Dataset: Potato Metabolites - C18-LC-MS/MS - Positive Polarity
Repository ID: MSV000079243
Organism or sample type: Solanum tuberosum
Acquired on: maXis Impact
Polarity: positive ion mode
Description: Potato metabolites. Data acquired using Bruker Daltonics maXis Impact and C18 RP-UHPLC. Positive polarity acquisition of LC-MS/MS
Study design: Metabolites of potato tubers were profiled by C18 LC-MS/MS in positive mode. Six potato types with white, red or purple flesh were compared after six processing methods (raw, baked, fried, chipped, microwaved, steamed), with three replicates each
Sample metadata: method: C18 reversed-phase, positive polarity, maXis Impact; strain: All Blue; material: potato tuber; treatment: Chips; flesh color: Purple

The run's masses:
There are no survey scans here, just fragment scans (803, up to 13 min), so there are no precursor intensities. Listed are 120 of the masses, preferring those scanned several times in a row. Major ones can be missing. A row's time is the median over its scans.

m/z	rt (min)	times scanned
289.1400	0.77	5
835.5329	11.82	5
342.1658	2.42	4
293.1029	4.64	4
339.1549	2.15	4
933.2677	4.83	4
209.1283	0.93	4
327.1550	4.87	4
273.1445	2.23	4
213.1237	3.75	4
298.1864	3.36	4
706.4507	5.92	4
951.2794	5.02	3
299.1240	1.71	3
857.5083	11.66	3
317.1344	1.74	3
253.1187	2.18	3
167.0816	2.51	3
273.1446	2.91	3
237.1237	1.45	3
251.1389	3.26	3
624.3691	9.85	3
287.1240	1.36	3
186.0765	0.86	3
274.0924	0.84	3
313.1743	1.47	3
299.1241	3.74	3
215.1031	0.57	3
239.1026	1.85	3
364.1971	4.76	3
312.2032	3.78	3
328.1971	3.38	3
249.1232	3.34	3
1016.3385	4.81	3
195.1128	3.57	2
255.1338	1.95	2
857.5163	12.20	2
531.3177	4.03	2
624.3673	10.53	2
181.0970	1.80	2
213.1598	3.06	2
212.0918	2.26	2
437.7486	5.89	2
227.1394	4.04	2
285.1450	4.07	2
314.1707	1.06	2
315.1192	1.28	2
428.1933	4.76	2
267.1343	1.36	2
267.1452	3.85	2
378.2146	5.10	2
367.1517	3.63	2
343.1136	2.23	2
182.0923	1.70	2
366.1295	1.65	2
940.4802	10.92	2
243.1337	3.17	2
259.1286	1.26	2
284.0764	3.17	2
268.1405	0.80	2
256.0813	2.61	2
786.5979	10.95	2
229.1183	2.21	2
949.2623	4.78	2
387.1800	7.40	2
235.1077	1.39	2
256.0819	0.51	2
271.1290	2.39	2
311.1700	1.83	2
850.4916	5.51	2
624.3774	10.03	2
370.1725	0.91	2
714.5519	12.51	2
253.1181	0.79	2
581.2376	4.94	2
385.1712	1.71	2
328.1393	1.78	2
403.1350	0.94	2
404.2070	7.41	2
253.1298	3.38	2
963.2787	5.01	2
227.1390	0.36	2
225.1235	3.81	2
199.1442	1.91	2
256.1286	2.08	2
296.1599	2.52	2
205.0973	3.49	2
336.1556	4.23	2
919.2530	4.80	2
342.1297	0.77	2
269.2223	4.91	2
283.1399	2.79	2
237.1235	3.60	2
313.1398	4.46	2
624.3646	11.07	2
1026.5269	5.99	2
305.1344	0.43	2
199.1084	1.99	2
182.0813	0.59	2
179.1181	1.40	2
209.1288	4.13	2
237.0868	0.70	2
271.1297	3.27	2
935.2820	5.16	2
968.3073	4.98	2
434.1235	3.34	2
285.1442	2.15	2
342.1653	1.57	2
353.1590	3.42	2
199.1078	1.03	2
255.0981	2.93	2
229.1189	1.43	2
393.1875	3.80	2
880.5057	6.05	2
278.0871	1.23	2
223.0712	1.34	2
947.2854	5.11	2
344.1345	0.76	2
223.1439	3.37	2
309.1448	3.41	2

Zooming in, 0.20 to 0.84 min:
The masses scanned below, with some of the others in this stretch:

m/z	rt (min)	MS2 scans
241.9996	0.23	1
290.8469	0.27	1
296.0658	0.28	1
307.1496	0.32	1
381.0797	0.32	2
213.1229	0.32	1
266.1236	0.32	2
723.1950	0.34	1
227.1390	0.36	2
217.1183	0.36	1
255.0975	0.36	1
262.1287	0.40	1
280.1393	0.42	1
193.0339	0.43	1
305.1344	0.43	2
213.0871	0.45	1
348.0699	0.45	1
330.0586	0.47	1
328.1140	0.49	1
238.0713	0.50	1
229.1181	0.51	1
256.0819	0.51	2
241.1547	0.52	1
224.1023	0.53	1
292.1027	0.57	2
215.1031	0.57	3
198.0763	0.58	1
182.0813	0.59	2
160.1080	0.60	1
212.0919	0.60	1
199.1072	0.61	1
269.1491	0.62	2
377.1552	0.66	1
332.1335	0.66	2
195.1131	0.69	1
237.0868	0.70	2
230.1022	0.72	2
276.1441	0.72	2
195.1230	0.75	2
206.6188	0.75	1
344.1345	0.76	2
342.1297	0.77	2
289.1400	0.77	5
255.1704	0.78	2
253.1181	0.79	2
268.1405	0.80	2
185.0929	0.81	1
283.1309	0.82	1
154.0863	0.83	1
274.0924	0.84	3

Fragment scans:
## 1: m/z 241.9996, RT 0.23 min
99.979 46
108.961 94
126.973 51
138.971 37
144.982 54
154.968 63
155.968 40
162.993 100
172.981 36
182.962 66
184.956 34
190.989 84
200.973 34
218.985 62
Reads as inorganic or metal-containing ion. Estimated probability 0.80.

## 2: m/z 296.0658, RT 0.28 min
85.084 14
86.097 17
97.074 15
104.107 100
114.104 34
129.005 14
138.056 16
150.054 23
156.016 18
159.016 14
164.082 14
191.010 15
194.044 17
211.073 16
Tentative composition C8H20KNO6P+. This scan alone may not settle the call.

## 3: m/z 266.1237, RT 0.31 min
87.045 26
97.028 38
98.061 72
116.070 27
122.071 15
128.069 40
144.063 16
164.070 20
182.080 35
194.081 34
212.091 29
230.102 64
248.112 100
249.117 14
Likely formula C10H19NO7 ([M+H]+, ion C10H20NO7+). Estimated probability 0.95.
Fragment ions: 87.045 = C4H7O2+; 97.028 = C5H5O2+; 98.061 = C5H8NO+; 116.070 = C5H10NO2+; 122.071 = C8H10O+•; 128.069 = C6H10NO2+; 164.070 = C9H10NO2+; 182.080 = C9H12NO3+; 194.081 = C10H12NO3+; 212.091 = C10H14NO4+; 230.102 = C10H16NO5+; 248.112 = C10H18NO6+
Chance of each structure for C10H19NO7 [M+H]+: 1-[(3-carboxypropyl)amino]-1-deoxy-fructofuranose, O=C(O)CCCNCC1(O)OC(CO)C(O)C1O: 0.30; O=C(O)CCCNCC1(O)OCC(O)C(O)C1O: 0.09; O=C(O)CCCNC1C(O)OC(CO)C(O)C1O: 0.06; O=C(O)CCCNCC(=O)C(O)C(O)C(O)CO: 0.04; O=C(O)CCCNCC1OC(O)(CO)C(O)C1O: 0.03; something else: 0.48

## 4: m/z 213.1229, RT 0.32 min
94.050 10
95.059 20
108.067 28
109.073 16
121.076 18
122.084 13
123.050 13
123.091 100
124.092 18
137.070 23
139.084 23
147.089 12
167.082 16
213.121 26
Likely formula C10H16N2O3 ([M+H]+, ion C10H17N2O3+). Estimated probability 0.79.
Fragment ions: 94.050 = C2H8NO3+; 108.067 = C6H8N2+•; 121.076 = C7H9N2+; 122.084 = C7H10N2+•; 123.091 = C7H11N2+; 137.070 = C7H9N2O+; 167.082 = C8H11N2O2+; 213.121 = C10H17N2O3+ precursor

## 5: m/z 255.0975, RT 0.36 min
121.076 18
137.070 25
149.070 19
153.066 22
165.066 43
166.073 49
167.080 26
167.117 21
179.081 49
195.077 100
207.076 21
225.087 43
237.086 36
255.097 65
The ion is C11H15N2O5+. Estimated probability 0.91.
Fragment ions: 121.076 = C7H9N2+; 137.070 = C7H9N2O+; 149.070 = C8H9N2O+; 153.066 = C7H9N2O2+; 165.066 = C8H9N2O2+; 166.073 = C8H10N2O2+•; 167.117 = C9H15N2O+; 179.081 = C9H11N2O2+; 195.077 = C9H11N2O3+; 207.076 = C10H11N2O3+; 225.087 = C10H13N2O4+; 237.086 = C11H13N2O4+; 255.097 = C11H15N2O5+ precursor

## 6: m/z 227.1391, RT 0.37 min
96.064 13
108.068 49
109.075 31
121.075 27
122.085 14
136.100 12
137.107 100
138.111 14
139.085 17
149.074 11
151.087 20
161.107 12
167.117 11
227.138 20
Likely formula C11H18N2O3 ([M+H]+, ion C11H19N2O3+). Estimated probability 0.94.
Fragment ions: 108.068 = C6H8N2+•; 109.075 = C6H9N2+; 121.075 = C7H9N2+; 122.085 = C7H10N2+•; 136.100 = C8H12N2+•; 137.107 = C8H13N2+; 151.087 = C8H11N2O+; 161.107 = C10H13N2+; 167.117 = C9H15N2O+; 227.138 = C11H19N2O3+ precursor

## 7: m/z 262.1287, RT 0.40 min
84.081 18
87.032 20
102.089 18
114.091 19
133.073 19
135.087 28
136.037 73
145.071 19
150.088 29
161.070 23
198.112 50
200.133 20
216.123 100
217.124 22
Tentative composition C11H20NO6+. Estimated probability 0.67.
Fragment ions: 84.081 = C5H10N+; 114.091 = C6H12NO+; 198.112 = C10H16NO3+; 216.123 = C10H18NO4+

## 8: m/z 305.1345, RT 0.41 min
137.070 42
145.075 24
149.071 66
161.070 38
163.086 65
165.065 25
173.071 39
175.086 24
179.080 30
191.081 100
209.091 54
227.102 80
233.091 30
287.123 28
Formula C12H20N2O7, ion [M+H]+. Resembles Deoxyfructosazine (OCC(O)C(O)Cc1cnc(C(O)C(O)C(O)CO)cn1) but not peak for peak; possibly an isomer.
Fragment ions: 137.070 = C7H9N2O+; 145.075 = C9H9N2+; 149.071 = C8H9N2O+; 161.070 = C9H9N2O+; 163.086 = C9H11N2O+; 165.065 = C8H9N2O2+; 173.071 = C10H9N2O+; 175.086 = C10H11N2O+; 179.080 = C9H11N2O2+; 191.081 = C10H11N2O2+; 209.091 = C10H13N2O3+; 227.102 = C10H15N2O4+; 233.091 = C12H13N2O3+; 287.123 = C12H19N2O6+

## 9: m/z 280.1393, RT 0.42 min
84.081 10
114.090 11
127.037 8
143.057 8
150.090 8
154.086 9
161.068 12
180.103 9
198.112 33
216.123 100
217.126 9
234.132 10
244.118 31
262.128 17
Likely formula C11H21NO7 ([M+H]+, ion C11H22NO7+). Estimated probability 0.99. Class: Carboxylic acids and derivatives.
Fragment ions: 84.081 = C5H10N+; 114.090 = C6H12NO+; 150.090 = C9H12NO+; 154.086 = C8H12NO2+; 180.103 = C10H14NO2+; 198.112 = C10H16NO3+; 216.123 = C10H18NO4+; 234.132 = C10H20NO5+; 244.118 = C11H18NO5+; 262.128 = C11H20NO6+
Chance of each structure for C11H21NO7 [M+H]+: CC(C)C(NCC(=O)C(O)C(O)C(O)CO)C(=O)O: 0.22; N-(1-Deoxy-1-fructosyl)valine, CC(C)C(NCC1(O)OC(CO)C(O)C1O)C(=O)O: 0.20; N-(1-deoxy-fructopyranos-1-yl)-valine betaine, CC(C)C(NCC1(O)OCC(O)C(O)C1O)C(=O)O: 0.19; CC(C)C(NC(C=O)C(O)C(O)C(O)CO)C(=O)O: 0.08; something else: 0.31

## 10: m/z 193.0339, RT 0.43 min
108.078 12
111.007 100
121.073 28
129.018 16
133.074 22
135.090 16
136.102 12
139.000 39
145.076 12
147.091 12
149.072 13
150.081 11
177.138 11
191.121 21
Tentatively Citric acid, O=C(O)CC(O)(CC(=O)O)C(=O)O (C6H8O7, [M+H]+). Much of the strong signal is not assigned to this ion.

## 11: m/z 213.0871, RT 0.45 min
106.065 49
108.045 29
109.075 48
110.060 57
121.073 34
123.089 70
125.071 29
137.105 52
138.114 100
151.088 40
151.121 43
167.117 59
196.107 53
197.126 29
Tentative composition C9H13N2O4+. This scan alone may not settle the call.

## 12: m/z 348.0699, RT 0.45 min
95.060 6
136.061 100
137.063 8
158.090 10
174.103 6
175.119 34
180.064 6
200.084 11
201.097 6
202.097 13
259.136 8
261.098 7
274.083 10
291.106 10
[M+H]+ of C10H14N5O7P; probably adenosine 5'-monophosphate, Nc1ncnc2c1ncn2C1OC(COP(=O)(O)O)C(O)C1O or a near isomer. This scan alone may not settle the call. Estimated probability 0.86.
Fragment ions: 95.060 = C5H7N2+; 174.103 = C10H12N3+; 201.097 = C7H13N4O3+
Chance of each structure for C10H14N5O7P [M+H]+: adenosine 5'-monophosphate, Nc1ncnc2c1ncn2C1OC(COP(=O)(O)O)C(O)C1O: 0.40; 2'-Adenylic acid, Nc1ncnc2c1ncn2C1OC(CO)C(O)C1OP(=O)(O)O: 0.12; 3'-AMP, Nc1ncnc2c1ncn2C1OC(CO)C(OP(=O)(O)O)C1O: 0.07; 7-(5-O-phosphono-ribofuranosyl)-7H-purin-2-amine, N=c1nc2ncn(C3OC(COP(=O)(O)O)C(O)C3O)c2c[nH]1: 0.05; Nc1ncnc2c1ncn2C1(O)OCC(OCP(=O)(O)O)C1O: 0.04; something else: 0.32

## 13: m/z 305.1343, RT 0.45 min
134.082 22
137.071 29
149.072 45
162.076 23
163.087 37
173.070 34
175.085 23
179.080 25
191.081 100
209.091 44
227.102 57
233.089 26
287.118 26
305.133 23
[M+H]+ of C12H20N2O7; probably Deoxyfructosazine, OCC(O)C(O)Cc1cnc(C(O)C(O)C(O)CO)cn1 or a near isomer. Estimated probability 0.72.
Fragment ions: 134.082 = C5H12NO3+; 137.071 = C7H9N2O+; 149.072 = C8H9N2O+; 162.076 = C6H12NO4+; 163.087 = C9H11N2O+; 173.070 = C10H9N2O+; 191.081 = C10H11N2O2+; 209.091 = C10H13N2O3+; 227.102 = C10H15N2O4+; 305.133 = C12H21N2O7+ precursor
Chance of each structure for C12H20N2O7 [M+H]+: Deoxyfructosazine, OCC(O)C(O)Cc1cnc(C(O)C(O)C(O)CO)cn1: 0.18; OCC(O)C(O)Cc1cncc(C(O)C(O)C(O)CO)n1: 0.12; something else: 0.70

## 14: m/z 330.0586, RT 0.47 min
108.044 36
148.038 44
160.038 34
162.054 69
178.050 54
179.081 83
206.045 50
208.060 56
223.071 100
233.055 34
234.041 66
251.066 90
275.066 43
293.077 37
Tentative composition C11H17KNO8+. This ion alone may not settle the call.

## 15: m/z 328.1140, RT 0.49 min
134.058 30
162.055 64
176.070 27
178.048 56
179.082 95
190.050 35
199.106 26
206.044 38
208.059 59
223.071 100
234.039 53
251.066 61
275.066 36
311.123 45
Likely formula C13H17N3O7 ([M+H]+, ion C13H18N3O7+). Estimated probability 0.90.
Fragment ions: 162.055 = C9H8NO2+; 176.070 = C10H10NO2+; 179.082 = C9H11N2O2+; 190.050 = C10H8NO3+; 199.106 = C9H15N2O3+; 206.044 = C10H8NO4+; 208.059 = C10H10NO4+; 223.071 = C10H11N2O4+; 234.039 = C11H8NO5+; 251.066 = C11H11N2O5+; 275.066 = C13H11N2O5+

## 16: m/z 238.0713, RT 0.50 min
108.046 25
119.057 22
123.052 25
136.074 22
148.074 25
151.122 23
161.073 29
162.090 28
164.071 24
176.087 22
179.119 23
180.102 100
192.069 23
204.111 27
Tentative composition C11H12NO5+. Much of the strong signal is not assigned to this ion.

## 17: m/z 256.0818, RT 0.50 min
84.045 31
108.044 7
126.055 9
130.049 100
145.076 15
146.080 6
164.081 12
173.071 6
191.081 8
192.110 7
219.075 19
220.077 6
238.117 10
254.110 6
Tentative composition C11H14NO6+. This ion alone may not settle the call. Estimated probability 0.65.
Fragment ions: 84.045 = C4H6NO+; 108.044 = C6H6NO+; 126.055 = C6H8NO2+; 130.049 = C5H8NO3+

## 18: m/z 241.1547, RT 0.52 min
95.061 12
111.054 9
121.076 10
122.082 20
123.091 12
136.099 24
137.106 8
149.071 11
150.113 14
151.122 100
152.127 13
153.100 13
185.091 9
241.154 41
Likely formula C12H20N2O3 ([M+H]+, ion C12H21N2O3+). Estimated probability 0.90.
Fragment ions: 95.061 = C5H7N2+; 111.054 = C5H7N2O+; 121.076 = C7H9N2+; 122.082 = C4H12NO3+; 123.091 = C7H11N2+; 136.099 = C8H12N2+•; 137.106 = C8H13N2+; 150.113 = C6H16NO3+; 151.122 = C9H15N2+; 185.091 = C8H13N2O3+; 241.154 = C12H21N2O3+ precursor

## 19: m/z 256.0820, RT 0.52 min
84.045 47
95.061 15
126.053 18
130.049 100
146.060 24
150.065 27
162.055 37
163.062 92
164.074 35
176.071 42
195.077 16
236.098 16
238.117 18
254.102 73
Tentative composition C11H14NO6+. This ion alone may not settle the call.

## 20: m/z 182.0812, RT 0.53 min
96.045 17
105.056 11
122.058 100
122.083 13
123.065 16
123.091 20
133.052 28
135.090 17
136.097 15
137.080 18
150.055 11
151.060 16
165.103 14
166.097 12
The ion is C9H12NO3+. This scan alone may not settle the call. Much of the strong signal is not assigned to this ion.

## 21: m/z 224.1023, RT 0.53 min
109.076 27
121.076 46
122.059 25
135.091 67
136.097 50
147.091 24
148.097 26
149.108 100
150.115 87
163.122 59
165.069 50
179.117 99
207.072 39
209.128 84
Likely formula C10H13N3O3 ([M+H]+, ion C10H14N3O3+).

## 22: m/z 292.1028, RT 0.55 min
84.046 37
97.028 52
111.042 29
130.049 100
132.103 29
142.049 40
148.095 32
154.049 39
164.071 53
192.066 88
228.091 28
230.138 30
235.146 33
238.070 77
Likely formula C11H17NO8 ([M+H]+, ion C11H18NO8+).

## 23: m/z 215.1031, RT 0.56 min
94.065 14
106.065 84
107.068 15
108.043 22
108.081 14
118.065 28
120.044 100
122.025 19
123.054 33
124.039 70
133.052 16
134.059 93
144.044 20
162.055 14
Likely formula C9H14N2O4 ([M+H]+, ion C9H15N2O4+). Estimated probability 0.99.
Fragment ions: 94.065 = C6H8N+; 106.065 = C7H8N+; 108.043 = C6H6NO+; 108.081 = C7H10N+; 118.065 = C8H8N+; 120.044 = C7H6NO+; 122.025 = C6H4NO2+; 123.054 = C6H7N2O+; 124.039 = C6H6NO2+; 133.052 = C8H7NO+•; 134.059 = C8H8NO+; 144.044 = C9H6NO+; 162.055 = C9H8NO2+

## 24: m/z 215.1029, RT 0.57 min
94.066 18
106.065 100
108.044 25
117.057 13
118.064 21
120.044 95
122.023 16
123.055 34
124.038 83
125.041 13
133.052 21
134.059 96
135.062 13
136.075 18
Likely formula C9H14N2O4 ([M+H]+, ion C9H15N2O4+). Estimated probability 0.99.
Fragment ions: 94.066 = C6H8N+; 106.065 = C7H8N+; 108.044 = C6H6NO+; 117.057 = C8H7N+•; 118.064 = C8H8N+; 120.044 = C7H6NO+; 122.023 = C6H4NO2+; 123.055 = C6H7N2O+; 124.038 = C6H6NO2+; 133.052 = C8H7NO+•; 134.059 = C8H8NO+; 136.075 = C8H10NO+

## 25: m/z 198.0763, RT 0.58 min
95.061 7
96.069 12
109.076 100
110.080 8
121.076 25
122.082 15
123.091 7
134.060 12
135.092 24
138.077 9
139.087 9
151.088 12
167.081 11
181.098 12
Tentative composition C9H12NO4+. This scan alone may not settle the call. Much of the strong signal is not assigned to this ion.

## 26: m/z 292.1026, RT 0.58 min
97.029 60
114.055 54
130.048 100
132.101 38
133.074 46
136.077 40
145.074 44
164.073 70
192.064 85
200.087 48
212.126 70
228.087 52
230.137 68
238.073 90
Likely formula C11H17NO8 ([M+H]+, ion C11H18NO8+).

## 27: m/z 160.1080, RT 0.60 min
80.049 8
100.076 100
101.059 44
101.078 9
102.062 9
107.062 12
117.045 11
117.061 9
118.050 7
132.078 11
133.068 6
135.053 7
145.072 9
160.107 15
Tentative composition C6H14N3O2+. Estimated probability 0.59.
Fragment ions: 80.049 = C5H6N+; 100.076 = C5H10NO+; 101.059 = C5H9O2+; 160.107 = C6H14N3O2+ precursor
Chance of each structure for C6H13N3O2 [M+H]+: delta-guanidinovaleric acid, N=C(N)NCCCCC(=O)O: 0.14; something else: 0.86

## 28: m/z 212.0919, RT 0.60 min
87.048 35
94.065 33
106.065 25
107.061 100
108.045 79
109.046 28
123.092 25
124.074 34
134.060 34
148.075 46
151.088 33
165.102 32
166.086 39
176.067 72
Tentative composition C10H14NO4+.

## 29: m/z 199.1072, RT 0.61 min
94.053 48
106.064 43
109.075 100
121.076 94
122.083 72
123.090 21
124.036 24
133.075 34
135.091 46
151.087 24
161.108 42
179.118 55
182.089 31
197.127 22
Likely formula C9H14N2O3 ([M+H]+, ion C9H15N2O3+). Estimated probability 0.80.
Fragment ions: 94.053 = C5H6N2+•; 106.064 = C7H8N+; 109.075 = C6H9N2+; 121.076 = C7H9N2+; 122.083 = C7H10N2+•; 133.075 = C8H9N2+; 135.091 = C8H11N2+; 151.087 = C8H11N2O+

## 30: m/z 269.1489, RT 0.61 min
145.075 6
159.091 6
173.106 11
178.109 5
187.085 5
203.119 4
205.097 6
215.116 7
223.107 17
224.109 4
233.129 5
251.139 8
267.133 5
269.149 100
Likely formula C13H20N2O4 ([M+H]+, ion C13H21N2O4+). Estimated probability 0.88.
Fragment ions: 145.075 = C9H9N2+; 159.091 = C10H11N2+; 173.106 = C11H13N2+; 178.109 = C10H14N2O+•; 187.085 = C11H11N2O+; 203.119 = C12H15N2O+; 205.097 = C11H13N2O2+; 223.107 = C11H15N2O3+; 233.129 = C13H17N2O2+; 251.139 = C13H19N2O3+; 269.149 = C13H21N2O4+ precursor

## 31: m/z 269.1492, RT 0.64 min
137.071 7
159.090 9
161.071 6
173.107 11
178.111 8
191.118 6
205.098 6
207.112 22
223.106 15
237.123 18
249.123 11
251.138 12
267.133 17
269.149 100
Likely formula C13H20N2O4 ([M+H]+, ion C13H21N2O4+). Estimated probability 0.92.
Fragment ions: 137.071 = C7H9N2O+; 173.107 = C11H13N2+; 178.111 = C10H14N2O+•; 191.118 = C11H15N2O+; 205.098 = C11H13N2O2+; 207.112 = C11H15N2O2+; 223.106 = C11H15N2O3+; 237.123 = C12H17N2O3+; 251.138 = C13H19N2O3+; 269.149 = C13H21N2O4+ precursor

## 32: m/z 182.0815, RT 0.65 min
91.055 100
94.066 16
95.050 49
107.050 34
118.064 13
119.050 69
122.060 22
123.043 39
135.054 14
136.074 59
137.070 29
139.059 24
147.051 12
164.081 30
Likely Tyrosine, NC(Cc1ccc(O)cc1)C(=O)O (C9H11NO3, [M+H]+). Estimated probability 0.81. Class: Carboxylic acids and derivatives. This scan alone may not settle the call.
Fragment ions: 91.055 = C7H7+ benzyl/tropylium; 94.066 = C6H8N+; 95.050 = C6H7O+ from *c1ccc(O)cc1; 107.050 = C7H7O+ hydroxybenzyl; 118.064 = C8H8N+; 119.050 = C8H7O+; 122.060 = C7H8NO+; 123.043 = C7H7O2+
Chance of each structure for C9H11NO3 [M+H]+: Tyrosine, NC(Cc1ccc(O)cc1)C(=O)O: 0.81; something else: 0.19

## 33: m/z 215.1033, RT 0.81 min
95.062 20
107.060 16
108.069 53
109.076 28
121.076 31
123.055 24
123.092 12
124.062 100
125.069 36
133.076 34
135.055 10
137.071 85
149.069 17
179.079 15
Likely formula C9H14N2O4 ([M+H]+, ion C9H15N2O4+). Estimated probability 1.00. Class: Diazines.
Fragment ions: 107.060 = C6H7N2+; 108.069 = C6H8N2+•; 109.076 = C6H9N2+; 121.076 = C7H9N2+; 123.055 = C6H7N2O+; 123.092 = C7H11N2+; 124.062 = C6H8N2O+•; 133.076 = C8H9N2+; 135.055 = C7H7N2O+; 137.071 = C7H9N2O+
Chance of each structure for C9H14N2O4 [M+H]+: 1-(6-methylpyrazin-2-yl)butane-1,2,3,4-tetrol, Cc1cncc(C(O)C(O)C(O)CO)n1: 0.21; 1-(5-methylpyrazin-2-yl)butane-1,2,3,4-tetrol, Cc1cnc(C(O)C(O)C(O)CO)cn1: 0.11; something else: 0.68

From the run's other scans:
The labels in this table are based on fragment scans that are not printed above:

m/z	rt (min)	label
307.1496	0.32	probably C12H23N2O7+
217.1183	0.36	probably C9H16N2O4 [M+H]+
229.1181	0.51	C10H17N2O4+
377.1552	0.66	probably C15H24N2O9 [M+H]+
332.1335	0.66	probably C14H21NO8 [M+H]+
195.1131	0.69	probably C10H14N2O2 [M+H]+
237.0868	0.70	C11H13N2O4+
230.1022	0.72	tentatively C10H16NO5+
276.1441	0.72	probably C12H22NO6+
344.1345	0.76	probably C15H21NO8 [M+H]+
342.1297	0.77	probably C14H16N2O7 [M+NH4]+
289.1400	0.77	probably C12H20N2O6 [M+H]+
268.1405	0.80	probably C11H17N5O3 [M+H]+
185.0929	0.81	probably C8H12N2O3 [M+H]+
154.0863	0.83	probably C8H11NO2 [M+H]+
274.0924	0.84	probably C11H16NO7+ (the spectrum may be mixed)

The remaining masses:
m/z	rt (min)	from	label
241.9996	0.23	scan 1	probably an inorganic or metal-containing ion
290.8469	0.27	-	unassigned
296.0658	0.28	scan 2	tentatively C8H20KNO6P+
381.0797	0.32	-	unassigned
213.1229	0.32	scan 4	probably C10H16N2O3 [M+H]+
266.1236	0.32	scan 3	probably C10H19NO7 [M+H]+
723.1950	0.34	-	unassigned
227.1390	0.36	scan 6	probably C11H18N2O3 [M+H]+
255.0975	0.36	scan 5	C11H15N2O5+
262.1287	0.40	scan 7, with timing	probably [M+H-H2O]+ of the molecule that gives 280.1393 (C11H21NO7)
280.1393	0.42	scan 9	probably C11H21NO7 [M+H]+
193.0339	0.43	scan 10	tentatively Citric acid, C6H8O7 [M+H]+ (the spectrum may be mixed)
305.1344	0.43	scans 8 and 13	likely Deoxyfructosazine or an isomer, C12H20N2O7 [M+H]+
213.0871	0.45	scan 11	tentatively C9H13N2O4+
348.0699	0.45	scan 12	likely adenosine 5'-monophosphate or an isomer, C10H14N5O7P [M+H]+
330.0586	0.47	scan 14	tentatively C11H17KNO8+
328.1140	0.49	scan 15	probably C13H17N3O7 [M+H]+
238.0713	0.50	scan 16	tentatively C11H12NO5+ (the spectrum may be mixed)
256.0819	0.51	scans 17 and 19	tentatively C11H14NO6+
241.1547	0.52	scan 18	probably C12H20N2O3 [M+H]+
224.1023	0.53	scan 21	probably C10H13N3O3 [M+H]+
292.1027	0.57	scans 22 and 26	probably C11H17NO8 [M+H]+
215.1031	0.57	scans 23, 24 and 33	probably C9H14N2O4 [M+H]+
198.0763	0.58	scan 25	tentatively C9H12NO4+ (the spectrum may be mixed)
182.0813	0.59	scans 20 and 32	likely Tyrosine, C9H11NO3 [M+H]+
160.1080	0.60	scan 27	tentatively C6H14N3O2+
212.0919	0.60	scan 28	tentatively C10H14NO4+
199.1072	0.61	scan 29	probably C9H14N2O3 [M+H]+
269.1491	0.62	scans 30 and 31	probably C13H20N2O4 [M+H]+
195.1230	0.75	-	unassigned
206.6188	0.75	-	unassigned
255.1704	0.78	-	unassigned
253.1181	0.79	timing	probably [M+H-2H2O]+ of the molecule that gives 289.1400 (C12H20N2O6)
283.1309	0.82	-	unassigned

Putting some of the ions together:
- At 0.42 min, 2 masses probably come from one molecule, C11H21NO7: 280.1393 [M+H]+ and 262.1287 [M+H-H2O]+.
- At 0.77 min, 2 masses probably come from one molecule, C12H20N2O6: 289.1400 [M+H]+ and 253.1181 [M+H-2H2O]+.